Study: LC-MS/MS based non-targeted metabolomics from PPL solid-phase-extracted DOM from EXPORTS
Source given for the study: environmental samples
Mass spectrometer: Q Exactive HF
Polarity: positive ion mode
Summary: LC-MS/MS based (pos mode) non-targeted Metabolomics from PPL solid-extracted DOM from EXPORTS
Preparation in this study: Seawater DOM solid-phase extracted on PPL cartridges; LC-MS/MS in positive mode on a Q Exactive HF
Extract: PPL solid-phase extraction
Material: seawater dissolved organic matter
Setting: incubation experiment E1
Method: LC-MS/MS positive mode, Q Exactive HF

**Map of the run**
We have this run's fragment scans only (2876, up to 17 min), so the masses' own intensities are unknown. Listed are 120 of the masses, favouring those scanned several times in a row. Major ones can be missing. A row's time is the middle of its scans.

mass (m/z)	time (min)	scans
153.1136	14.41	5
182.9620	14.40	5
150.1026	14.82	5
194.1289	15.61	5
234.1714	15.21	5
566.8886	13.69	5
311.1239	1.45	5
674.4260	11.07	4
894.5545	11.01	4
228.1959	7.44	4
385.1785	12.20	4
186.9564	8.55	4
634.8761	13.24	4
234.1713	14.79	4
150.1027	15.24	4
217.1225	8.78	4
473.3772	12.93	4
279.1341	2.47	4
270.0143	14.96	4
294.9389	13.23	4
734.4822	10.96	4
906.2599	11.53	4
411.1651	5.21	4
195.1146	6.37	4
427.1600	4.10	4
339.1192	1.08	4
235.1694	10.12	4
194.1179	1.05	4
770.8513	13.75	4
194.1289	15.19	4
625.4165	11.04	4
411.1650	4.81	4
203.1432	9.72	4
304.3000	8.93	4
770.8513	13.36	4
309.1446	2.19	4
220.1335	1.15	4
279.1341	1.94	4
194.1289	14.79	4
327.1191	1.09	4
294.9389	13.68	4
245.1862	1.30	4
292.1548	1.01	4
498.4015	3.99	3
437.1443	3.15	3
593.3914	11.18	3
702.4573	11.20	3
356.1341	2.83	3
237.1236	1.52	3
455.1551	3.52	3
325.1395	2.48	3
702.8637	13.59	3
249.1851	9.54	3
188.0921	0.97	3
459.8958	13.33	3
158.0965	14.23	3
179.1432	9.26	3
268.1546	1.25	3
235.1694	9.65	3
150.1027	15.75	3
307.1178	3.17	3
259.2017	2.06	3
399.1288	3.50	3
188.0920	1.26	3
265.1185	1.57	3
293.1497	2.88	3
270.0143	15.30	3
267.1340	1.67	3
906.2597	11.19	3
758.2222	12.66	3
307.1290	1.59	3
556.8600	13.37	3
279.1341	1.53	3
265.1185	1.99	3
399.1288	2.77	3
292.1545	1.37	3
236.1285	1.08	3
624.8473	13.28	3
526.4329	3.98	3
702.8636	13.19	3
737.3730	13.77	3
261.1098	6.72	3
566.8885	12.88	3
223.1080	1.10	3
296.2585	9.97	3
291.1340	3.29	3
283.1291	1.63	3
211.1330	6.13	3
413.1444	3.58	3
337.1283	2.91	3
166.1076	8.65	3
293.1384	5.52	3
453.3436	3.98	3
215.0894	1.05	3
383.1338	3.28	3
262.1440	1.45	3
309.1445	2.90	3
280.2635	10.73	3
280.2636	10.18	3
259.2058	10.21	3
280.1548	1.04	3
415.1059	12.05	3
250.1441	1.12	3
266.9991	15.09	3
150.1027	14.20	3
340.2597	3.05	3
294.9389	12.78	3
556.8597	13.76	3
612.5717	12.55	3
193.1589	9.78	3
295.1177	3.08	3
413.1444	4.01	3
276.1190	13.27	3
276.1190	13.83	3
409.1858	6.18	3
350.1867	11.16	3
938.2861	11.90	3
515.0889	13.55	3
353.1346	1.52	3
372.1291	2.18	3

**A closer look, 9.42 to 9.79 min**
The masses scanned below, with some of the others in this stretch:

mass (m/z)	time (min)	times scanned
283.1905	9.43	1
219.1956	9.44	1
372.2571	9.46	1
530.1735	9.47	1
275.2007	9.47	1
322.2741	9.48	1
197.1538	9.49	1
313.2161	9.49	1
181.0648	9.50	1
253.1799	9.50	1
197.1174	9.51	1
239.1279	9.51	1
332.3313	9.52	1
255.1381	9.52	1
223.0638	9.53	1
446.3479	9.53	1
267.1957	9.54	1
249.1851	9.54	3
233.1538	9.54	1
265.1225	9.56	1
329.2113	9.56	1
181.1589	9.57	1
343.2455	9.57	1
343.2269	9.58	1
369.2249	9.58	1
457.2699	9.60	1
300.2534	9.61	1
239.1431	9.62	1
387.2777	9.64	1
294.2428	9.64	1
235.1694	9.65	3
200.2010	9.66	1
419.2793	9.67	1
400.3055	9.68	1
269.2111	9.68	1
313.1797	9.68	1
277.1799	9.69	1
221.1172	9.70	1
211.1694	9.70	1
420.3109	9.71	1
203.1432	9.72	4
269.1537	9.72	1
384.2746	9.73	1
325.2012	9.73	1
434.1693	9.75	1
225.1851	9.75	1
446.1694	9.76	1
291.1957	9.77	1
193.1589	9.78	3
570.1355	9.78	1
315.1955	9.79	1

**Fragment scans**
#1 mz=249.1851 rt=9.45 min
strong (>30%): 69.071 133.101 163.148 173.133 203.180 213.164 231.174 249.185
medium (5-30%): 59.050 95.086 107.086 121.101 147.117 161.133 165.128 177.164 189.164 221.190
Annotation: Composition C16H25O2+; not identified further. Confidence 1.00.
Peaks:
  249.185 precursor
  231.174 C16H23O+ (loss of H2O)
  221.190 C15H25O+ (loss of CO)
  213.164 C16H21+ (loss of 2 H2O)
  203.180 C15H23+ (loss of CH2O2)
  189.164 C14H21+ (loss of C2H4O2)
  177.164 C13H21+ (loss of C3H4O2)
  173.133 C13H17+ (loss of C3H8O2)
  165.128 C11H17O+ (loss of C5H8O)
  163.148 C12H19+ (loss of C4H6O2)
  161.133 C12H17+ (loss of C4H8O2)
  147.117 C11H15+ (loss of C5H10O2)
  133.101 C10H13+ (loss of C6H12O2)
  121.101 C9H13+ (loss of C7H12O2)
  107.086 C8H11+ (loss of C8H14O2)
  95.086 C7H11+ (loss of C9H14O2)
  69.071 C5H9+ (loss of C11H16O2)
  59.050 C3H7O+ (loss of C13H18O)

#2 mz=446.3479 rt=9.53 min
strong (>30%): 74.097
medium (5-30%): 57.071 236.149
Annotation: Ion formula probably C24H48NO6+. Confidence 0.85.
Peaks:
  74.097 C4H12N+
  57.071 C4H9+

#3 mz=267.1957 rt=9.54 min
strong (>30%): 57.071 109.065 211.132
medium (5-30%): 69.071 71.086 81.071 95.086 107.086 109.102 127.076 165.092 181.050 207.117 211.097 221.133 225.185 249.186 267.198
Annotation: Ion C16H27O3+, likely [M+H]+ of C16H26O3; structure open. Confidence 0.86.
Peaks:
  267.198 precursor
  249.186 C16H25O2+ (loss of H2O)
  225.185 C14H25O2+ (loss of C2H2O)
  165.092 C10H13O2+ (loss of C6H14O)
  127.076 C7H11O2+ (loss of C9H16O)
  109.102 C8H13+ (loss of C8H14O3)
  109.065 C7H9O+ (loss of C9H18O2)
  107.086 C8H11+ (loss of C8H16O3)
  95.086 C7H11+ (loss of C9H16O3)
  81.071 C6H9+ (loss of C10H18O3)
  71.086 C5H11+ (loss of C11H16O3)
  69.071 C5H9+ (loss of C11H18O3)
  57.071 C4H9+

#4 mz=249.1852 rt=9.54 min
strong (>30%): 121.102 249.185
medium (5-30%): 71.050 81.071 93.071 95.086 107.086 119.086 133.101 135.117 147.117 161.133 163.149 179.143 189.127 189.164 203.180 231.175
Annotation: Comes out with scan 3, and the two masses fit one molecule, C16H26O3, as [M+H]+ there and [M+H-H2O]+ here. That would make the ion C16H25O2+.
Peaks:
  249.185 precursor
  231.175 C16H23O+ (loss of H2O)
  203.180 C15H23+ (loss of CH2O2)
  189.164 C14H21+ (loss of C2H4O2)
  189.127 C13H17O+ (loss of C3H8O)
  179.143 C12H19O+ (loss of C4H6O)
  163.149 C12H19+ (loss of C4H6O2)
  161.133 C12H17+ (loss of C4H8O2)
  147.117 C11H15+ (loss of C5H10O2)
  135.117 C10H15+ (loss of C6H10O2)
  133.101 C10H13+ (loss of C6H12O2)
  121.102 C9H13+ (loss of C7H12O2)
  119.086 C9H11+ (loss of C7H14O2)
  107.086 C8H11+ (loss of C8H14O2)
  95.086 C7H11+ (loss of C9H14O2)
  93.071 C7H9+ (loss of C9H16O2)
  81.071 C6H9+ (loss of C10H16O2)
  71.050 C4H7O+ (loss of C12H18O)

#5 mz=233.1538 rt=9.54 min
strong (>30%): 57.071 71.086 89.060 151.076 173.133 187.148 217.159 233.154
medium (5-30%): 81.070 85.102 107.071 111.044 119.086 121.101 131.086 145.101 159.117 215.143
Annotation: Composition C15H21O2+; not identified further. Confidence 1.00.
Peaks:
  233.154 precursor
  187.148 C14H19+ (loss of CH2O2)
  173.133 C13H17+ (loss of C2H4O2)
  159.117 C12H15+ (loss of C3H6O2)
  151.076 C9H11O2+ (loss of C6H10)
  145.101 C11H13+ (loss of C4H8O2)
  131.086 C10H11+ (loss of C5H10O2)
  121.101 C9H13+ (loss of C6H8O2)
  119.086 C9H11+ (loss of C6H10O2)
  111.044 C6H7O2+ (loss of C9H14)
  85.102 C6H13+ (loss of C9H8O2)
  81.070 C6H9+ (loss of C9H12O2)
  71.086 C5H11+ (loss of C10H10O2)
  57.071 C4H9+ (loss of C11H12O2)

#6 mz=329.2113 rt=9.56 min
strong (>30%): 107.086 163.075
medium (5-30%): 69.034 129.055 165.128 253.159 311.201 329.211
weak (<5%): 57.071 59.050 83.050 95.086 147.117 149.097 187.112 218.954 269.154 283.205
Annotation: Composition C21H29O3+; not identified further. Confidence 1.00.
Peaks:
  329.211 precursor
  311.201 C21H27O2+ (loss of H2O)
  187.112 C13H15O+ (loss of C8H14O2)
  165.128 C11H17O+ (loss of C10H12O2)
  163.075 C10H11O2+ (loss of C11H18O)
  129.055 C6H9O3+
  107.086 C8H11+
  69.034 C4H5O+

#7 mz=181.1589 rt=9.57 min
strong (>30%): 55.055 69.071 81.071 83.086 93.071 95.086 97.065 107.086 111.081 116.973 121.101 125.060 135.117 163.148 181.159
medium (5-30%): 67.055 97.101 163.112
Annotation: Composition C12H21O+; not identified further. Confidence 1.00.
Peaks:
  181.159 precursor
  163.148 C12H19+ (loss of H2O)
  135.117 C10H15+ (loss of C2H6O)
  121.101 C9H13+ (loss of C3H8O)
  111.081 C7H11O+ (loss of C5H10)
  107.086 C8H11+ (loss of C4H10O)
  97.101 C7H13+ (loss of C5H8O)
  97.065 C6H9O+ (loss of C6H12)
  95.086 C7H11+ (loss of C5H10O)
  93.071 C7H9+ (loss of C5H12O)
  83.086 C6H11+ (loss of C6H10O)
  81.071 C6H9+ (loss of C6H12O)
  69.071 C5H9+ (loss of C7H12O)
  67.055 C5H7+ (loss of C7H14O)
  55.055 C4H7+ (loss of C8H14O)

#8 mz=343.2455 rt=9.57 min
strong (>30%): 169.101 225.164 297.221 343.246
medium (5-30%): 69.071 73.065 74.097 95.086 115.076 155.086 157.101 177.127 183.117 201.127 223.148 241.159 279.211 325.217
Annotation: Composition C17H36NaO5+; not identified further. Another ion of the same compound would help confirm this.

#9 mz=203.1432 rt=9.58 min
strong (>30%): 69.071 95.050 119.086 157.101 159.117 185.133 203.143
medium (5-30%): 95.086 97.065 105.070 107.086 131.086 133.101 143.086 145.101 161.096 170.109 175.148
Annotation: Composition C14H19O+; not identified further. Confidence 1.00.
Peaks:
  203.143 precursor
  185.133 C14H17+ (loss of H2O)
  175.148 C13H19+ (loss of CO)
  170.109 C13H14+•
  161.096 C11H13O+ (loss of C3H6)
  159.117 C12H15+ (loss of C2H4O)
  157.101 C12H13+ (loss of C2H6O)
  145.101 C11H13+ (loss of C3H6O)
  143.086 C11H11+ (loss of C3H8O)
  133.101 C10H13+ (loss of C4H6O)
  131.086 C10H11+ (loss of C4H8O)
  119.086 C9H11+ (loss of C5H8O)
  107.086 C8H11+ (loss of C6H8O)
  105.070 C8H9+ (loss of C6H10O)
  97.065 C6H9O+ (loss of C8H10)
  95.086 C7H11+ (loss of C7H8O)
  95.050 C6H7O+ (loss of C8H12)
  69.071 C5H9+ (loss of C9H10O)

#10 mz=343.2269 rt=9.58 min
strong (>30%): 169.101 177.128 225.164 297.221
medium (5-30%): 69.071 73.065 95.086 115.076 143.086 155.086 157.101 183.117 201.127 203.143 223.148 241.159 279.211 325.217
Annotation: Composition C22H31O3+; not identified further. Confidence 1.00.
Peaks:
  325.217 C22H29O2+ (loss of H2O)
  241.159 C17H21O+ (loss of C5H10O2)
  225.164 C17H21+ (loss of C5H10O3)
  223.148 C17H19+ (loss of C5H12O3)
  203.143 C14H19O+ (loss of C8H12O2)
  201.127 C14H17O+ (loss of C8H14O2)
  183.117 C14H15+ (loss of C8H16O3)
  177.128 C12H17O+ (loss of C10H14O2)
  169.101 C13H13+ (loss of C9H18O3)
  157.101 C12H13+ (loss of C10H18O3)
  155.086 C12H11+ (loss of C10H20O3)
  143.086 C11H11+
  115.076 C6H11O2+
  95.086 C7H11+
  73.065 C4H9O+
  69.071 C5H9+

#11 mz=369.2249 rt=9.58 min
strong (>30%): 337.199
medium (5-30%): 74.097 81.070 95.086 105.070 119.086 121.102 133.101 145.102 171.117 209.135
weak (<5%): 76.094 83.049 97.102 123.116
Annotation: Ion formula probably C18H34NaO6+.

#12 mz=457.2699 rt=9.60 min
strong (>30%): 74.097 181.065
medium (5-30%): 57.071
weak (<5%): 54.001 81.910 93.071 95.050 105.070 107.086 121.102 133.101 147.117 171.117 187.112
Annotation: Formula candidates: C26H37N2O5+ 0.87. Top candidate: [M+H]+ of C26H36N2O5. If C26H37N2O5+: fragment formulas: 187.112 C13H15O+, 181.065 C13H9O+, 93.071 C7H9+, 74.097 C4H12N+, 57.071 C4H9+.

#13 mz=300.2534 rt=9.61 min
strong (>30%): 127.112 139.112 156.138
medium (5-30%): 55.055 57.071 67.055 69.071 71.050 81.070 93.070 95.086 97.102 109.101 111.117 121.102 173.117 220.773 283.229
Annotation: Composition C17H34NO3+; not identified further. Confidence 1.00.
Peaks:
  156.138 C9H18NO+ (loss of C8H16O2)
  139.112 C9H15O+ (loss of C8H19NO2)
  127.112 C8H15O+ (loss of C9H19NO2)
  121.102 C9H13+
  111.117 C8H15+ (loss of C9H19NO3)
  109.101 C8H13+ (loss of C9H21NO3)
  97.102 C7H13+
  95.086 C7H11+
  93.070 C7H9+
  81.070 C6H9+
  71.050 C4H7O+
  69.071 C5H9+
  67.055 C5H7+
  57.071 C4H9+
  55.055 C4H7+

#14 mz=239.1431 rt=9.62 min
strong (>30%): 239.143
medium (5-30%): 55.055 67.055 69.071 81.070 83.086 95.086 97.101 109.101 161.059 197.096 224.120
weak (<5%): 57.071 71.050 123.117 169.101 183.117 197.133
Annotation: Composition C17H19O+; not identified further. Confidence 0.98.
Peaks:
  239.143 precursor
  224.120 C16H16O+•
  197.133 C15H17+ (loss of C2H2O)
  197.096 C14H13O+ (loss of C3H6)
  183.117 C14H15+ (loss of C3H4O)
  169.101 C13H13+ (loss of C4H6O)
  123.117 C9H15+ (loss of C8H4O)
  109.101 C8H13+ (loss of C9H6O)
  97.101 C7H13+ (loss of C10H6O)
  95.086 C7H11+ (loss of C10H8O)
  83.086 C6H11+ (loss of C11H8O)
  81.070 C6H9+ (loss of C11H10O)
  71.050 C4H7O+ (loss of C13H12)
  69.071 C5H9+ (loss of C12H10O)
  67.055 C5H7+ (loss of C12H12O)
  57.071 C4H9+ (loss of C13H10O)
  55.055 C4H7+ (loss of C13H12O)

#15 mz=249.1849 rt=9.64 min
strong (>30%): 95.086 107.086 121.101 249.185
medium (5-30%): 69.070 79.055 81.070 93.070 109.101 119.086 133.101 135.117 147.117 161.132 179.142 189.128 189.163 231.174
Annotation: Elutes with scan 3, and the two masses fit one molecule, C16H26O3, as [M+H]+ there and [M+H-H2O]+ here. That would make the ion C16H25O2+.
Peaks:
  249.185 precursor
  231.174 C16H23O+ (loss of H2O)
  189.128 C13H17O+ (loss of C3H8O)
  147.117 C11H15+ (loss of C5H10O2)
  135.117 C10H15+ (loss of C6H10O2)
  133.101 C10H13+ (loss of C6H12O2)
  121.101 C9H13+ (loss of C7H12O2)
  119.086 C9H11+ (loss of C7H14O2)
  109.101 C8H13+ (loss of C8H12O2)
  107.086 C8H11+ (loss of C8H14O2)
  95.086 C7H11+ (loss of C9H14O2)
  93.070 C7H9+ (loss of C9H16O2)
  81.070 C6H9+ (loss of C10H16O2)
  79.055 C6H7+ (loss of C10H18O2)
  69.070 C5H9+ (loss of C11H16O2)

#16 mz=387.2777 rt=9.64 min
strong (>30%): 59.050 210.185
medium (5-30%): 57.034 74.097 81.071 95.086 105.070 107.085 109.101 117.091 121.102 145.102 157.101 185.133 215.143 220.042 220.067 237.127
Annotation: By mass alone: 145.102 C11H13+, 121.102 C9H13+, 117.091 C6H13O2+, 109.101 C8H13+, 105.070 C8H9+, 95.086 C7H11+, 81.071 C6H9+, 74.097 C4H12N+.

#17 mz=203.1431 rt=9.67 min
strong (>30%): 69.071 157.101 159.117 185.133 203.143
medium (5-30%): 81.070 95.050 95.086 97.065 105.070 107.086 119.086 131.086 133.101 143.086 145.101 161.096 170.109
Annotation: Composition C14H19O+; not identified further. Confidence 1.00.
Peaks:
  203.143 precursor
  185.133 C14H17+ (loss of H2O)
  170.109 C13H14+•
  161.096 C11H13O+ (loss of C3H6)
  159.117 C12H15+ (loss of C2H4O)
  157.101 C12H13+ (loss of C2H6O)
  145.101 C11H13+ (loss of C3H6O)
  143.086 C11H11+ (loss of C3H8O)
  133.101 C10H13+ (loss of C4H6O)
  131.086 C10H11+ (loss of C4H8O)
  119.086 C9H11+ (loss of C5H8O)
  107.086 C8H11+ (loss of C6H8O)
  105.070 C8H9+ (loss of C6H10O)
  97.065 C6H9O+ (loss of C8H10)
  95.086 C7H11+ (loss of C7H8O)
  95.050 C6H7O+ (loss of C8H12)
  81.070 C6H9+ (loss of C8H10O)
  69.071 C5H9+ (loss of C9H10O)

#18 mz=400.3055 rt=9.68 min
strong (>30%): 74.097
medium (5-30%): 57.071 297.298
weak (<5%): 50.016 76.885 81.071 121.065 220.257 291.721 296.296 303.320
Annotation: Ion C22H42NO5+, likely [M+H]+ of C22H41NO5; structure open. Confidence 0.70.
Peaks:
  296.296 C19H38NO+ (loss of C3H4O4)
  74.097 C4H12N+
  57.071 C4H9+

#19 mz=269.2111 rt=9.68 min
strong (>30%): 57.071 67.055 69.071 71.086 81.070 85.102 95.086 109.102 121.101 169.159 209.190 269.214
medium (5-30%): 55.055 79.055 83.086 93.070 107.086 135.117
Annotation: Neutral losses: C2H4O2 to 209.190. By mass alone: 169.159 C11H21O+, 121.101 C9H13+, 109.102 C8H13+, 107.086 C8H11+, 95.086 C7H11+, 93.070 C7H9+, 85.102 C6H13+, 83.086 C6H11+, 81.070 C6H9+, 79.055 C6H7+, 71.086 C5H11+, 69.071 C5H9+, 67.055 C5H7+, 55.055 C4H7+.

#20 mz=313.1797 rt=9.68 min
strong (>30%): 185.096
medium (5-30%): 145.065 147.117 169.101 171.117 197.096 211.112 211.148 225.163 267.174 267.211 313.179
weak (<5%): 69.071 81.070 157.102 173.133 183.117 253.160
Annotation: Composition C20H25O3+; not identified further. Confidence 1.00.
Peaks:
  313.179 precursor
  253.160 C18H21O+ (loss of C2H4O2)
  211.112 C15H15O+ (loss of C5H10O2)
  197.096 C14H13O+ (loss of C6H12O2)
  185.096 C13H13O+ (loss of C7H12O2)
  183.117 C14H15+ (loss of C6H10O3)
  173.133 C13H17+ (loss of C7H8O3)
  171.117 C13H15+ (loss of C7H10O3)
  169.101 C13H13+ (loss of C7H12O3)
  157.102 C12H13+ (loss of C8H12O3)
  147.117 C11H15+ (loss of C9H10O3)
  145.065 C10H9O+ (loss of C10H16O2)
  69.071 C5H9+

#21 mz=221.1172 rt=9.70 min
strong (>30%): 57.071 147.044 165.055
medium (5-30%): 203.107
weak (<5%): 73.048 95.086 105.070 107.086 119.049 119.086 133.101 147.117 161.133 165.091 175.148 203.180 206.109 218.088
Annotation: Ion C13H17O3+, likely [M+H]+ of C13H16O3; structure open. Confidence 0.98. Likely class: Cinnamic acids and derivatives.
Peaks:
  203.107 C13H15O2+ (loss of H2O)
  165.055 C9H9O3+ (loss of C4H8)
  147.044 C9H7O2+ (loss of C4H10O)
  119.049 C8H7O+ (loss of C5H10O2)
  57.071 C4H9+ (loss of C9H8O3)
Chance of each structure for C13H16O3 [M+H]+:
  3-(3-tert-butyl-4-hydroxyphenyl)prop-2-enoic acid, CC(C)(C)c1cc(C=CC(=O)O)ccc1O 47%
  3-(4-butoxyphenyl)prop-2-enoic acid, CCCCOc1ccc(C=CC(=O)O)cc1 6%
  3-(5-tert-butyl-2-hydroxyphenyl)prop-2-enoic acid, CC(C)(C)c1ccc(O)c(C=CC(=O)O)c1 5%
  3-[4-(2-methylpropoxy)phenyl]prop-2-enoic acid, CC(C)COc1ccc(C=CC(=O)O)cc1 4%
  something else 38%

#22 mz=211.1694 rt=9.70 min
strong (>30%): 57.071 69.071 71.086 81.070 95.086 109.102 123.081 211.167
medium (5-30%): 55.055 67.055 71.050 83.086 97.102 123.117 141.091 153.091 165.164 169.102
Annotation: Ion C13H23O2+, likely [M+H]+ of C13H22O2; structure open. Confidence 0.85.
Peaks:
  165.164 C12H21+ (loss of CH2O2)
  153.091 C9H13O2+ (loss of C4H10)
  141.091 C8H13O2+ (loss of C5H10)
  123.117 C9H15+ (loss of C4H8O2)
  123.081 C8H11O+ (loss of C5H12O)
  109.102 C8H13+ (loss of C5H10O2)
  97.102 C7H13+ (loss of C6H10O2)
  95.086 C7H11+ (loss of C6H12O2)
  83.086 C6H11+ (loss of C7H12O2)
  81.070 C6H9+ (loss of C7H14O2)
  71.086 C5H11+ (loss of C8H12O2)
  71.050 C4H7O+ (loss of C9H16O)
  69.071 C5H9+ (loss of C8H14O2)
  67.055 C5H7+ (loss of C8H16O2)
  57.071 C4H9+ (loss of C9H14O2)
  55.055 C4H7+ (loss of C9H16O2)

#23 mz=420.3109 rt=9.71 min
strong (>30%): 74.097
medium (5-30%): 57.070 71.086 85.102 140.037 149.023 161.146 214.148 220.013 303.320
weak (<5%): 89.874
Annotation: Composition C25H42NO4+; not identified further. Confidence 0.98.
Peaks:
  85.102 C6H13+
  74.097 C4H12N+
  71.086 C5H11+
  57.070 C4H9+

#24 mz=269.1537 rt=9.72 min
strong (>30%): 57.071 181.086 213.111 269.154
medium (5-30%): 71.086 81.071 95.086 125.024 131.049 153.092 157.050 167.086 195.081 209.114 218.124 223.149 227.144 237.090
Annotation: Ion formula probably C18H21O2+. Confidence 0.81.
Peaks:
  269.154 precursor
  227.144 C16H19O+ (loss of C2H2O)
  223.149 C17H19+ (loss of CH2O2)
  195.081 C14H11O+ (loss of C4H10O)
  167.086 C13H11+ (loss of C5H10O2)
  153.092 C9H13O2+ (loss of C9H8)
  131.049 C9H7O+ (loss of C9H14O)
  95.086 C7H11+ (loss of C11H10O2)
  81.071 C6H9+ (loss of C12H12O2)
  71.086 C5H11+ (loss of C13H10O2)
  57.071 C4H9+

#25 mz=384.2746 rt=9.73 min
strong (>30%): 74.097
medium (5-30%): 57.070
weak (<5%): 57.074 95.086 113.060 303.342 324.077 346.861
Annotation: Composition C21H38NO5+; not identified further. Confidence 0.99.
Peaks:
  95.086 C7H11+
  74.097 C4H12N+
  57.070 C4H9+

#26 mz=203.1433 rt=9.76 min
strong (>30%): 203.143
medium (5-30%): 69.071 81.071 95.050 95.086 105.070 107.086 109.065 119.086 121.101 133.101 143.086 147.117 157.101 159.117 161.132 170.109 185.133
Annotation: Composition C14H19O+; not identified further. Confidence 1.00.
Peaks:
  203.143 precursor
  185.133 C14H17+ (loss of H2O)
  170.109 C13H14+•
  161.132 C12H17+ (loss of C2H2O)
  159.117 C12H15+ (loss of C2H4O)
  157.101 C12H13+ (loss of C2H6O)
  147.117 C11H15+ (loss of C3H4O)
  143.086 C11H11+ (loss of C3H8O)
  133.101 C10H13+ (loss of C4H6O)
  121.101 C9H13+ (loss of C5H6O)
  119.086 C9H11+ (loss of C5H8O)
  109.065 C7H9O+ (loss of C7H10)
  107.086 C8H11+ (loss of C6H8O)
  105.070 C8H9+ (loss of C6H10O)
  95.086 C7H11+ (loss of C7H8O)
  95.050 C6H7O+ (loss of C8H12)
  81.071 C6H9+ (loss of C8H10O)
  69.071 C5H9+ (loss of C9H10O)

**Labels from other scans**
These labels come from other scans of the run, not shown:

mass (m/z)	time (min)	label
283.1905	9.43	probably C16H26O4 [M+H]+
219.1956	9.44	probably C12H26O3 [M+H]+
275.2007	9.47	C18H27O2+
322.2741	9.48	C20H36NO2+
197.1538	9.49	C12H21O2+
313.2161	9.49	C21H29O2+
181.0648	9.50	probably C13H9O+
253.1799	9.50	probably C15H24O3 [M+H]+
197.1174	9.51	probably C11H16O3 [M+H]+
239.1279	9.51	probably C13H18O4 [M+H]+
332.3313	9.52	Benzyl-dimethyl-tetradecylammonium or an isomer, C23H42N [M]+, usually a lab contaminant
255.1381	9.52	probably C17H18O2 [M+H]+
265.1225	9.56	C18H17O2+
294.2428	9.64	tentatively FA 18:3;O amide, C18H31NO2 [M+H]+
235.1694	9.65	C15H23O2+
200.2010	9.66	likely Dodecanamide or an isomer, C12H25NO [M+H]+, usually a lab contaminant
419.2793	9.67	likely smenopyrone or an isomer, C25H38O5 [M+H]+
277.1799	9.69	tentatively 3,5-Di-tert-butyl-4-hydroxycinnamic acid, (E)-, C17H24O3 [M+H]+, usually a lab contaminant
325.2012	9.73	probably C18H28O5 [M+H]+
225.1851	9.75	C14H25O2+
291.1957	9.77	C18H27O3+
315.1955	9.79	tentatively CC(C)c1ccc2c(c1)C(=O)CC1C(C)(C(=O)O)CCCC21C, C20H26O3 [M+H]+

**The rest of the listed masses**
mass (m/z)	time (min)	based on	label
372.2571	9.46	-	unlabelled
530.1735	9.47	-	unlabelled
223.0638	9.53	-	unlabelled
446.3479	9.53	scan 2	tentatively C24H48NO6+
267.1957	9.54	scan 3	probably C16H26O3 [M+H]+
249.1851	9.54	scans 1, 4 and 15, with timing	probably [M+H-H2O]+ of the molecule that gives 267.1957 (C16H26O3)
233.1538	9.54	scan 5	C15H21O2+
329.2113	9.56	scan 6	C21H29O3+
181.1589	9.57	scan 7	C12H21O+
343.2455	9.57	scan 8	probably C17H36NaO5+
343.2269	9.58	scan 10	C22H31O3+
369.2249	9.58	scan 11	tentatively C18H34NaO6+
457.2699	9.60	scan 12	unlabelled
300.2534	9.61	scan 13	C17H34NO3+
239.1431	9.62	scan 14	C17H19O+
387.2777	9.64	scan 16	unlabelled
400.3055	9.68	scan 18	probably C22H41NO5 [M+H]+, in a PEG-type series, so probably a contaminant
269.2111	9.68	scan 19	unlabelled
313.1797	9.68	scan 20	C20H25O3+
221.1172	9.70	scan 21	probably C13H16O3 [M+H]+
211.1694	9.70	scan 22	probably C13H22O2 [M+H]+
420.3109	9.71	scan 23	C25H42NO4+
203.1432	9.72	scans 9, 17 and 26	C14H19O+
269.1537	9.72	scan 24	tentatively C18H21O2+
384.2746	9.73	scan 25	C21H38NO5+
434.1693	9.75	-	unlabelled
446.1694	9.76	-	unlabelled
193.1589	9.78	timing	probably [M+H-H2O]+ of the molecule that gives 211.1694 (C13H22O2)
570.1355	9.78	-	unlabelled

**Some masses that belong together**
- At 9.54 min, 2 masses probably come from one molecule, C16H26O3: 267.1957 [M+H]+ and 249.1851 [M+H-H2O]+.
- At 9.70 min, 2 masses probably come from one molecule, C13H22O2: 211.1694 [M+H]+ and 193.1589 [M+H-H2O]+.